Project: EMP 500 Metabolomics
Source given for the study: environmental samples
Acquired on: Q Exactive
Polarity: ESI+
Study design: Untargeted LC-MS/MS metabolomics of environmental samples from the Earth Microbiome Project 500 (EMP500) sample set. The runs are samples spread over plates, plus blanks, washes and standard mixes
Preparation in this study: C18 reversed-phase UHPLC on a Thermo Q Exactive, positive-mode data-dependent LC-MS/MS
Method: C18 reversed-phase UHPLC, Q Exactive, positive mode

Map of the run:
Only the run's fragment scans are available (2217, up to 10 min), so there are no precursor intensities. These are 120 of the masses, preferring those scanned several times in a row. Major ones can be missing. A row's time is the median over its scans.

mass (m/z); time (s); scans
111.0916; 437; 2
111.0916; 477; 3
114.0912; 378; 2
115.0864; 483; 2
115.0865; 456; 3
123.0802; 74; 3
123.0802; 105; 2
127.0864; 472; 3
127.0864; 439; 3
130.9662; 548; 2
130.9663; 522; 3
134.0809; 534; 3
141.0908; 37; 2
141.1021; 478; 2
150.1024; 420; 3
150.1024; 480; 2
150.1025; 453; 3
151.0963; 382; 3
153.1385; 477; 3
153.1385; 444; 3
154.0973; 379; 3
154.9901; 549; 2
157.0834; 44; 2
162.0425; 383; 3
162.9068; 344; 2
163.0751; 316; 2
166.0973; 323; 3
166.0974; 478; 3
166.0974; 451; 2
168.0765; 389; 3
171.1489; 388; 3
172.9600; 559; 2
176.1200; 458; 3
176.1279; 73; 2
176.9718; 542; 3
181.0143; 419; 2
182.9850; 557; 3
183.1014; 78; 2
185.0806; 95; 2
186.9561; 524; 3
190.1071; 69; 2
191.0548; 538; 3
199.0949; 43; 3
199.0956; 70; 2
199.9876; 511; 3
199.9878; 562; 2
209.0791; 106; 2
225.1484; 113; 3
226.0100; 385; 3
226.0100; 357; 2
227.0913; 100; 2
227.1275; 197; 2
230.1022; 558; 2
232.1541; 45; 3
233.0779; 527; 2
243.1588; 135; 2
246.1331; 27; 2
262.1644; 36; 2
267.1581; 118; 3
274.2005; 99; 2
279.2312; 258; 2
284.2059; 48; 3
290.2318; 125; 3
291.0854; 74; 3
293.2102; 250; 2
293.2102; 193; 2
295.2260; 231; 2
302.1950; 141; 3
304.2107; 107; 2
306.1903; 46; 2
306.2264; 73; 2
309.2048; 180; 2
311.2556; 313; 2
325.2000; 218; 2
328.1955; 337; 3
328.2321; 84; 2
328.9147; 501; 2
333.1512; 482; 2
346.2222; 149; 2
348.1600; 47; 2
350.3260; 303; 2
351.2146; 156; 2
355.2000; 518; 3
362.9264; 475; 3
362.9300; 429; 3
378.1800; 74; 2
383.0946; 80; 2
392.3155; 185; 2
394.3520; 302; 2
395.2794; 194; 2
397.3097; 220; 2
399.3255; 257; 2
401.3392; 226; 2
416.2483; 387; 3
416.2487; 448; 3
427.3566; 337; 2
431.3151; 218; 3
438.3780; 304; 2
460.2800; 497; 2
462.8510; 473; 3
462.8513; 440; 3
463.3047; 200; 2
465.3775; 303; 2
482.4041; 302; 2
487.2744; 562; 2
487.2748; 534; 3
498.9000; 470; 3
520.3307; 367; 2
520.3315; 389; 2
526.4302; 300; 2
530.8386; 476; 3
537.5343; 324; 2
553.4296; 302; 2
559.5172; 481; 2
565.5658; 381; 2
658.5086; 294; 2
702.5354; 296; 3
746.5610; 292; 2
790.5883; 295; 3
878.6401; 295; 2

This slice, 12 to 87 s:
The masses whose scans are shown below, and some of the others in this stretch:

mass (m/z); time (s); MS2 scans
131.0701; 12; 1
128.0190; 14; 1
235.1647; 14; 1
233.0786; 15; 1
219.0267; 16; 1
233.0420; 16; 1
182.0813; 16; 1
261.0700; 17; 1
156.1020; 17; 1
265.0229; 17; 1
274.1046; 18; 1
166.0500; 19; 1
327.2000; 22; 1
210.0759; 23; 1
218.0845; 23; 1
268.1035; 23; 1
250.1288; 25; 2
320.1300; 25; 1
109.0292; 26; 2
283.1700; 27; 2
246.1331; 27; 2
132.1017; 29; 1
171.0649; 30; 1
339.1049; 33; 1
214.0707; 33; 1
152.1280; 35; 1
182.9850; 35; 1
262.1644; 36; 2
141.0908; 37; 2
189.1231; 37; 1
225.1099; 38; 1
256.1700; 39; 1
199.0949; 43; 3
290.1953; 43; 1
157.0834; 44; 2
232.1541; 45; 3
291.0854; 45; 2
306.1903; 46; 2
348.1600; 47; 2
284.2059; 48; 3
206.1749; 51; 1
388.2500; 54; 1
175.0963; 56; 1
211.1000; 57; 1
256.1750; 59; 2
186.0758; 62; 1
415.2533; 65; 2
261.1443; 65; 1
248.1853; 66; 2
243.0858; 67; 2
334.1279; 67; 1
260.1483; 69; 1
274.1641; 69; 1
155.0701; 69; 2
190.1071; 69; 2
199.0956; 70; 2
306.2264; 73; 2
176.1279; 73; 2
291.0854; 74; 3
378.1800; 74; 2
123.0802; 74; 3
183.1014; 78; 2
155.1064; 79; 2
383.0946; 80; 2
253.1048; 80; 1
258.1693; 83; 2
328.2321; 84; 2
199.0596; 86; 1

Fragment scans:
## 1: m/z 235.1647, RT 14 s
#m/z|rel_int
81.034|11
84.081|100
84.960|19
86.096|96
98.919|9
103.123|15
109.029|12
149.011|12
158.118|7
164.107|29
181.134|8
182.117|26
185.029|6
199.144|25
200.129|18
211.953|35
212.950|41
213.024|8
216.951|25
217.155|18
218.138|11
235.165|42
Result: Ion C10H23N2O4+, likely [M+H]+ of C10H22N2O4; structure open.
Candidates for C10H22N2O4 [M+H]+, with the chance of each:
  1-(5-aminopentylamino)-3,4,5-trihydroxypentan-2-one, NCCCCCNCC(=O)C(O)C(O)CO 0.39
  NCCCCCNCC1OC(O)C(O)C1O (in silico) 0.03
  not listed 0.58
Assigned peaks:
  81.034: C5H5O+
  84.081: C5H10N+
  86.096: C5H12N+
  103.123: C5H15N2+
  109.029: C6H5O2+
  158.118: C8H16NO2+
  164.107: C10H14NO+
  181.134: C10H17N2O+
  182.117: C10H16NO2+
  199.144: C10H19N2O2+
  200.129: C10H18NO3+
  217.155: C10H21N2O3+
  218.138: C10H20NO4+
  235.165: precursor

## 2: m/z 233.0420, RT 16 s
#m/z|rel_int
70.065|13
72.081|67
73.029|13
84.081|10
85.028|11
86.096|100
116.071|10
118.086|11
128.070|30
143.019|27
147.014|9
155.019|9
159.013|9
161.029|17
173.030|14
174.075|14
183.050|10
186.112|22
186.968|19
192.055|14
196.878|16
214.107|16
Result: By mass alone: 116.071 C5H10NO2+, 85.028 C4H5O2+, 84.081 C5H10N+, 73.029 C3H5O2+, 72.081 C4H10N+, 70.065 C4H8N+. No confident formula. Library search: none.

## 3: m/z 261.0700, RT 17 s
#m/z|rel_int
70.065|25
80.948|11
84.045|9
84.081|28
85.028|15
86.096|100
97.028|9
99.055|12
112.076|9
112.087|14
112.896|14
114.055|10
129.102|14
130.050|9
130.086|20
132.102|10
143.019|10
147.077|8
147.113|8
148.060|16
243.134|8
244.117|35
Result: By mass alone: 130.086 C6H12NO2+, 130.050 C5H8NO3+, 114.055 C5H8NO2+, 99.055 C4H7N2O+, 85.028 C4H5O2+, 84.045 C4H6NO+, 70.065 C4H8N+. No confident formula. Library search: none.

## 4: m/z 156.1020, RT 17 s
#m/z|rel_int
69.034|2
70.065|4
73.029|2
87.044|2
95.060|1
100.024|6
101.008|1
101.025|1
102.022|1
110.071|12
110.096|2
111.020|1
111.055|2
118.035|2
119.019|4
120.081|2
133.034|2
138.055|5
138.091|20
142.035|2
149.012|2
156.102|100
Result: The ion is C8H14NO2+.

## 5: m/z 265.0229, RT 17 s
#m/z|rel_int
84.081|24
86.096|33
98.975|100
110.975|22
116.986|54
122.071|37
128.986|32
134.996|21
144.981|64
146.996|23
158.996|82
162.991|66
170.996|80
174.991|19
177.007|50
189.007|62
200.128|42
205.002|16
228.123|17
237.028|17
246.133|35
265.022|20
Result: Reads as calcium adduct ion (CaC7H13O8+).

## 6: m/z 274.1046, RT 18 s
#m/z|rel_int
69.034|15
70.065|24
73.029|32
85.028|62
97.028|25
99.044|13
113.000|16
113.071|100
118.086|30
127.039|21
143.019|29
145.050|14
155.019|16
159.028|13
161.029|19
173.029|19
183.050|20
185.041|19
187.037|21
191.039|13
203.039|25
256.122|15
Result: By mass alone: 127.039 C6H7O3+, 118.086 C5H12NO2+, 113.071 C5H9N2O+, 85.028 C4H5O2+, 73.029 C3H5O2+, 70.065 C4H8N+, 69.034 C4H5O+. No confident formula. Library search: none.

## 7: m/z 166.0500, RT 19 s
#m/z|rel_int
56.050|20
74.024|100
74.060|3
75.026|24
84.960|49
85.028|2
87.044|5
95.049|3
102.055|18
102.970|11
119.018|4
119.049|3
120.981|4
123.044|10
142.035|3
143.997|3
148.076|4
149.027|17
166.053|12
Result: By mass alone: 102.055 C4H8NO2+, 87.044 C4H7O2+, 74.024 C2H4NO2+, 56.050 C3H6N+. No confident formula. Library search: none.

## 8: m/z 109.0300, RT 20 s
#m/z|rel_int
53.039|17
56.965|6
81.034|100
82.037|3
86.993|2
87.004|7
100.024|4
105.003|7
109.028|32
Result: Ion C6H5O2+, likely [M+H]+ of C6H4O2; structure open.
Candidates for C6H4O2 [M+H]+, with the chance of each:
  1,4-benzoquinone, O=C1C=CC(=O)C=C1 0.29
  1,2-Benzoquinone, O=C1C=CC=CC1=O 0.07
  7-oxabicyclo[2.2.1]hepta-3,5-dien-2-one, O=C1C=C2C=CC1O2 0.04
  not listed 0.60
Assigned peaks:
  53.039: C4H5+
  81.034: C5H5O+
  109.028: precursor

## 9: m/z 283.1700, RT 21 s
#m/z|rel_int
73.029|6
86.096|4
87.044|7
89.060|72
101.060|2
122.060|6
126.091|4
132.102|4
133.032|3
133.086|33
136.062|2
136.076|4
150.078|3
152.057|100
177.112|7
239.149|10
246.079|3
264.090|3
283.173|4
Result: By mass alone: 89.060 C4H9O2+, 87.044 C4H7O2+, 73.029 C3H5O2+. No confident formula. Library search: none.

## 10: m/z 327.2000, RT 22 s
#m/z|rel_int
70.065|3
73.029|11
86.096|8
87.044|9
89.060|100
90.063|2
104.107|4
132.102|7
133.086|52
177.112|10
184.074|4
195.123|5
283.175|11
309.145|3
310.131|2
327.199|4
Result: [M+H]+ of C14H30O8, probably heptaethylene glycol, OCCOCCOCCOCCOCCOCCOCCO.
Candidates for C14H30O8 [M+H]+, with the chance of each:
  heptaethylene glycol, OCCOCCOCCOCCOCCOCCOCCO 0.72
  not listed 0.28
Assigned peaks:
  73.029: C3H5O2+
  87.044: C4H7O2+
  89.060: C4H9O2+ (*CCOCCO)
  133.086: C6H13O3+ (*CCOCCOCCO)
  177.112: C8H17O4+ (*CCOCCOCCOCCO)
  195.123: C8H19O5+ (*OCCOCCOCCOCCO)
  283.175: C12H27O7+
  327.199: precursor

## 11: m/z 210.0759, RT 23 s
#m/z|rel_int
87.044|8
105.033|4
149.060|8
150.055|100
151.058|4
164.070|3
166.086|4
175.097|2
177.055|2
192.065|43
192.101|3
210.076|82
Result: Ion C10H12NO4+, likely [M+H]+ of C10H11NO4; structure open.
Assigned peaks:
  87.044: C4H7O2+
  105.033: C7H5O+
  149.060: C9H9O2+
  150.055: C8H8NO2+
  166.086: C9H12NO2+
  192.065: C10H10NO3+
  210.076: precursor

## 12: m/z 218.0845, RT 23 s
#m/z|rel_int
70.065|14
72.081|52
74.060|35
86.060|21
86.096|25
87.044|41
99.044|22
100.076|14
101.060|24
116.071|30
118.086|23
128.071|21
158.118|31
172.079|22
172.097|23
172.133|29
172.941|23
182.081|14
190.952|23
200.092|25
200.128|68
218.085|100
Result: Best ion formula, uncertain: C9H16NO3S+.
Candidates for C9H15NO3S [M+H]+, with the chance of each:
  Captopril, CC(CS)C(=O)N1CCCC1C(=O)O 0.26
  not listed 0.74
Assigned peaks:
  70.065: C4H8N+
  72.081: C4H10N+
  74.060: C3H8NO+
  86.060: C4H8NO+
  86.096: C5H12N+
  87.044: C4H7O2+
  99.044: C5H7O2+
  100.076: C5H10NO+
  101.060: C5H9O2+
  116.071: C5H10NO2+
  118.086: C5H12NO2+
  128.071: C6H10NO2+
  158.118: C8H16NO2+
  172.079: C8H14NOS+
  172.097: C8H14NO3+
  182.081: C9H12NO3+
  218.085: precursor

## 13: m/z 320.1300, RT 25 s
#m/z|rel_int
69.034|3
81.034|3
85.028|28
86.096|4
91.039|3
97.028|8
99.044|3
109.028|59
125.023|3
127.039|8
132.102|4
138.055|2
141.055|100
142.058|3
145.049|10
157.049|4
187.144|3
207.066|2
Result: By mass alone: 97.028 C5H5O2+, 85.028 C4H5O2+. Tentative formulas, best first: C17H19FNO4+, score 0.11. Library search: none.

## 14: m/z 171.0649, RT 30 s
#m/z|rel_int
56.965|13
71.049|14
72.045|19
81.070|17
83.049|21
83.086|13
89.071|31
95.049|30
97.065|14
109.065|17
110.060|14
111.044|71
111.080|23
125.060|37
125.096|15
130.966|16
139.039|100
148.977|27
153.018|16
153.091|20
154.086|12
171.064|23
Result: Ion C8H11O4+, likely [M+H]+ of C8H10O4; structure open.
Assigned peaks:
  71.049: C4H7O+
  81.070: C6H9+
  83.049: C5H7O+
  83.086: C6H11+
  95.049: C6H7O+
  97.065: C6H9O+
  109.065: C7H9O+
  111.044: C6H7O2+
  125.060: C7H9O2+
  139.039: C7H7O3+
  171.064: precursor

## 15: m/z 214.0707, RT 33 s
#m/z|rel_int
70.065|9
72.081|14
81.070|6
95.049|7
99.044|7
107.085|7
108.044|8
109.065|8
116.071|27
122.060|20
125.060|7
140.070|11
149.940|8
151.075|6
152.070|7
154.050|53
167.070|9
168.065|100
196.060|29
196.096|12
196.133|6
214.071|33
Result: Ion C9H12NO5+, likely [M+H]+ of C9H11NO5; structure open.
Candidates for C9H11NO5 [M+H]+, with the chance of each:
  6-Hydroxydopa, NC(Cc1cc(O)c(O)cc1O)C(=O)O 0.14
  not listed 0.86
Assigned peaks:
  70.065: C4H8N+
  81.070: C6H9+
  95.049: C6H7O+
  99.044: C5H7O2+
  107.085: C8H11+
  108.044: C6H6NO+
  109.065: C7H9O+
  116.071: C5H10NO2+
  122.060: C7H8NO+
  125.060: C7H9O2+
  140.070: C7H10NO2+
  152.070: C8H10NO2+
  154.050: C7H8NO3+
  168.065: C8H10NO3+
  196.060: C9H10NO4+
  214.071: precursor

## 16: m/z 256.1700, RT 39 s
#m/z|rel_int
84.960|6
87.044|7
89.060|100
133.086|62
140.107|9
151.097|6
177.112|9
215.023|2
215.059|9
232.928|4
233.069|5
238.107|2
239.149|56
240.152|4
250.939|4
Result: No confident formula. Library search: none.

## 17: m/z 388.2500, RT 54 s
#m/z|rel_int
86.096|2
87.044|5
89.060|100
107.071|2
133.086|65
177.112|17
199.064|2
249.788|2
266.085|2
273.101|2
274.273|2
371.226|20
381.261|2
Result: Level 4: C20H38NO4S+.
Assigned peaks:
  87.044: C4H7O2+
  371.226: C20H35O4S+

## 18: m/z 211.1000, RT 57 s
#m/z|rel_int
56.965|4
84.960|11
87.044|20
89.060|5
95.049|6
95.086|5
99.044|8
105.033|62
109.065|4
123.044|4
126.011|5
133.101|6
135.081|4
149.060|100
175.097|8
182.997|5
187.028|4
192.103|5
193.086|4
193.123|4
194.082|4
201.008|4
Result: By mass alone: 133.101 C10H13+, 95.086 C7H11+. No confident formula. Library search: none.

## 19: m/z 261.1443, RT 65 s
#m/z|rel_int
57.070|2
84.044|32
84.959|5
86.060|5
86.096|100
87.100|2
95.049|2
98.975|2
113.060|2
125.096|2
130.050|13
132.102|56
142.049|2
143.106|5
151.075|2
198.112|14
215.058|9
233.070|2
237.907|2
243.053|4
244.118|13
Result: C11H20N2O5, seen as [M+H]+. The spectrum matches gamma-Glutamylleucine, CC(C)CC(NC(=O)CCC(N)C(=O)O)C(=O)O (MSI level 2). Stereochemistry is not determined.
Assigned peaks:
  84.044: C4H6NO+
  86.060: C4H8NO+
  86.096: C5H12N+
  130.050: C5H8NO3+
  132.102: C6H14NO2+
  142.049: C6H8NO3+
  198.112: C10H16NO3+
  244.118: C11H18NO5+

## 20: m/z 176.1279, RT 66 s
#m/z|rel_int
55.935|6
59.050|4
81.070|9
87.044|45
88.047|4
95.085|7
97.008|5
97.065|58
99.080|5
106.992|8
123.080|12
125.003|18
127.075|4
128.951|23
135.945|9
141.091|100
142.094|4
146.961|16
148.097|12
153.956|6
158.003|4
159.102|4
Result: Ion C8H18NO3+, likely [M+NH4]+ of C8H14O3; structure open.
Assigned peaks:
  81.070: C6H9+
  87.044: C4H7O2+
  95.085: C7H11+
  97.065: C6H9O+
  99.080: C6H11O+
  123.080: C8H11O+
  127.075: C7H11O2+
  141.091: C8H13O2+
  159.102: C8H15O3+

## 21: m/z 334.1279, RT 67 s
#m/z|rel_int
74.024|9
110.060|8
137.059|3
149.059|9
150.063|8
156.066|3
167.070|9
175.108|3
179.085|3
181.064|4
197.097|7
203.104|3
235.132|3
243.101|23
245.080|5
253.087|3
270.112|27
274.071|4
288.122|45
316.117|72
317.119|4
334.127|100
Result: Ion C17H20NO6+, likely [M+H]+ of C17H19NO6; structure open.
Assigned peaks:
  74.024: C2H4NO2+
  110.060: C6H8NO+
  137.059: C8H9O2+
  149.059: C9H9O2+
  167.070: C9H11O3+
  179.085: C14H11+
  181.064: C13H9O+
  197.097: C14H13O+
  243.101: C15H15O3+
  245.080: C14H13O4+
  270.112: C16H16NO3+
  274.071: C14H12NO5+
  288.122: C16H18NO4+
  316.117: C17H18NO5+
  334.127: precursor

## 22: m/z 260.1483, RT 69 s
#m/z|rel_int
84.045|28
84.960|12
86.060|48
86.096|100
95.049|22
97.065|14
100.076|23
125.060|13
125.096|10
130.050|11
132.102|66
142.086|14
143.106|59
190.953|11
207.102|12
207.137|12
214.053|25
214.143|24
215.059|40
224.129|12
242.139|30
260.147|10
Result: Ion C12H22NO5+, likely [M+H]+ of C12H21NO5; structure open. Likely class: Carboxylic acids and derivatives.
Assigned peaks:
  84.045: C4H6NO+
  86.060: C4H8NO+
  86.096: C5H12N+
  95.049: C6H7O+
  97.065: C6H9O+
  100.076: C5H10NO+
  125.060: C7H9O2+
  125.096: C8H13O+
  130.050: C5H8NO3+
  132.102: C6H14NO2+
  142.086: C7H12NO2+
  143.106: C8H15O2+
  207.102: C12H15O3+
  214.143: C11H20NO3+
  224.129: C12H18NO3+
  242.139: C12H20NO4+
  260.147: precursor

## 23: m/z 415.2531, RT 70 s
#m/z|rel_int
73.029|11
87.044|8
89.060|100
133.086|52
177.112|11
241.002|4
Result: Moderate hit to Nonaethylene glycol, OCCOCCOCCOCCOCCOCCOCCOCCOCCO; C18H38O10 as [M+H]+. The formula is firmer than the structure.
Assigned peaks:
  87.044: C4H7O2+
  89.060: C4H9O2+
  133.086: C6H13O3+
  177.112: C8H17O4+

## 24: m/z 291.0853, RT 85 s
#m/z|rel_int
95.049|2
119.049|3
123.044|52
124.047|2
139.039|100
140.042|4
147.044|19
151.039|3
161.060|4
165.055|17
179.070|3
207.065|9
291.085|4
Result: Neutral formula C15H14O6 ([M+H]+); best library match epicatechin, SMILES Oc1cc(O)c2c(c1)OC(c1ccc(O)c(O)c1)C(O)C2. Alternative with the same formula: 3`,4,4`,5,7-Pentahydroxyflavan (Oc1cc(O)c2c(c1)OC(c1ccc(O)c(O)c1)CC2O).
Assigned peaks:
  95.049: C6H7O+
  119.049: C8H7O+
  123.044: C7H7O2+
  139.039: C7H7O3+
  147.044: C9H7O2+
  151.039: C8H7O3+
  161.060: C10H9O2+
  165.055: C9H9O3+
  179.070: C10H11O3+
  207.065: C11H11O4+
  291.085: precursor

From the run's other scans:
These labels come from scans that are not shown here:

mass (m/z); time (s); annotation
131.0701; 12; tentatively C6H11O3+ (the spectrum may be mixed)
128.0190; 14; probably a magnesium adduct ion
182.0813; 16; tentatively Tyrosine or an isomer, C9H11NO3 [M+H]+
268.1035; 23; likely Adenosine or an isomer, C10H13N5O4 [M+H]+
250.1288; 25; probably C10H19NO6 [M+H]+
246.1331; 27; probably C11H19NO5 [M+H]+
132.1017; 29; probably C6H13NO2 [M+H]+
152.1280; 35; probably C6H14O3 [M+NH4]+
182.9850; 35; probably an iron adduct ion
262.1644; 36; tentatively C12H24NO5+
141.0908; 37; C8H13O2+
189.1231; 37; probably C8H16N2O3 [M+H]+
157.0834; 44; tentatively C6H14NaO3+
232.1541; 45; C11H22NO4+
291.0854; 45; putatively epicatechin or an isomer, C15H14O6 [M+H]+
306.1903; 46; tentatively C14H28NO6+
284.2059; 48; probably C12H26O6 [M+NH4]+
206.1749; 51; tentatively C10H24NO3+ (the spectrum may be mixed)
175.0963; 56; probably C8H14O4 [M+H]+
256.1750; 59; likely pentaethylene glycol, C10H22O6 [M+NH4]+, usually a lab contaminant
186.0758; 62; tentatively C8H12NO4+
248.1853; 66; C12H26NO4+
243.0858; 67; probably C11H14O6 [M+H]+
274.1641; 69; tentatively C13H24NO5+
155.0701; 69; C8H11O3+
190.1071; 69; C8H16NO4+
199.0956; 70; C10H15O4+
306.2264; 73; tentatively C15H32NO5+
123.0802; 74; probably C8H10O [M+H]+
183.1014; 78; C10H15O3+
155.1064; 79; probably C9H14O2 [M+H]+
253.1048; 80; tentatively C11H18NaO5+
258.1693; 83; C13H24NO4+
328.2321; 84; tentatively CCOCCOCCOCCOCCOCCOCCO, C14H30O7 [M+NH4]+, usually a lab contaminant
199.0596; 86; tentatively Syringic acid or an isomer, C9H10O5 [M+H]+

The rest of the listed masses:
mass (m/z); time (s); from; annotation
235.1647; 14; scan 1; probably C10H22N2O4 [M+H]+
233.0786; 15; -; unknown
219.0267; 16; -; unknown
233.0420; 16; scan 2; unknown
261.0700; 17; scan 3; unknown
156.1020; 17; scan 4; probably C8H14NO2+
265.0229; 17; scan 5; probably a calcium adduct ion
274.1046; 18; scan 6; unknown
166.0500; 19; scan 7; unknown
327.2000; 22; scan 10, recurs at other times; likely heptaethylene glycol, C14H30O8 [M+H]+, usually a lab contaminant (perhaps background, or a peak's tail)
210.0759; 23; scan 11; probably C10H11NO4 [M+H]+
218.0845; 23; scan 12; tentatively C9H16NO3S+
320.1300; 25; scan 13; unknown
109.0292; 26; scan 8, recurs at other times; probably C6H4O2 [M+H]+ (perhaps background, or a peak's tail)
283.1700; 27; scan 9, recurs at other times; unknown (perhaps background, or a peak's tail)
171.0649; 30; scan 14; probably C8H10O4 [M+H]+
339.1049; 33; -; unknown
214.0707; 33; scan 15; probably C9H11NO5 [M+H]+
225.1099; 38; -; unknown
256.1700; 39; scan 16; unknown
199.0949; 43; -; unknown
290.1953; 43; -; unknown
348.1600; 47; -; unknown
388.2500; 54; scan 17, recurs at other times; C20H38NO4S+ (perhaps background, or a peak's tail)
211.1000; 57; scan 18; unknown
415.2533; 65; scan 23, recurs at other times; tentatively Nonaethylene glycol or an isomer, C18H38O10 [M+H]+, usually a lab contaminant (perhaps background, or a peak's tail)
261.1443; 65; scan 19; putatively gamma-Glutamylleucine or an isomer, C11H20N2O5 [M+H]+
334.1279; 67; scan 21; probably C17H19NO6 [M+H]+
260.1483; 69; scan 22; probably C12H21NO5 [M+H]+
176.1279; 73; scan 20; probably C8H14O3 [M+NH4]+
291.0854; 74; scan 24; putatively epicatechin or an isomer, C15H14O6 [M+H]+
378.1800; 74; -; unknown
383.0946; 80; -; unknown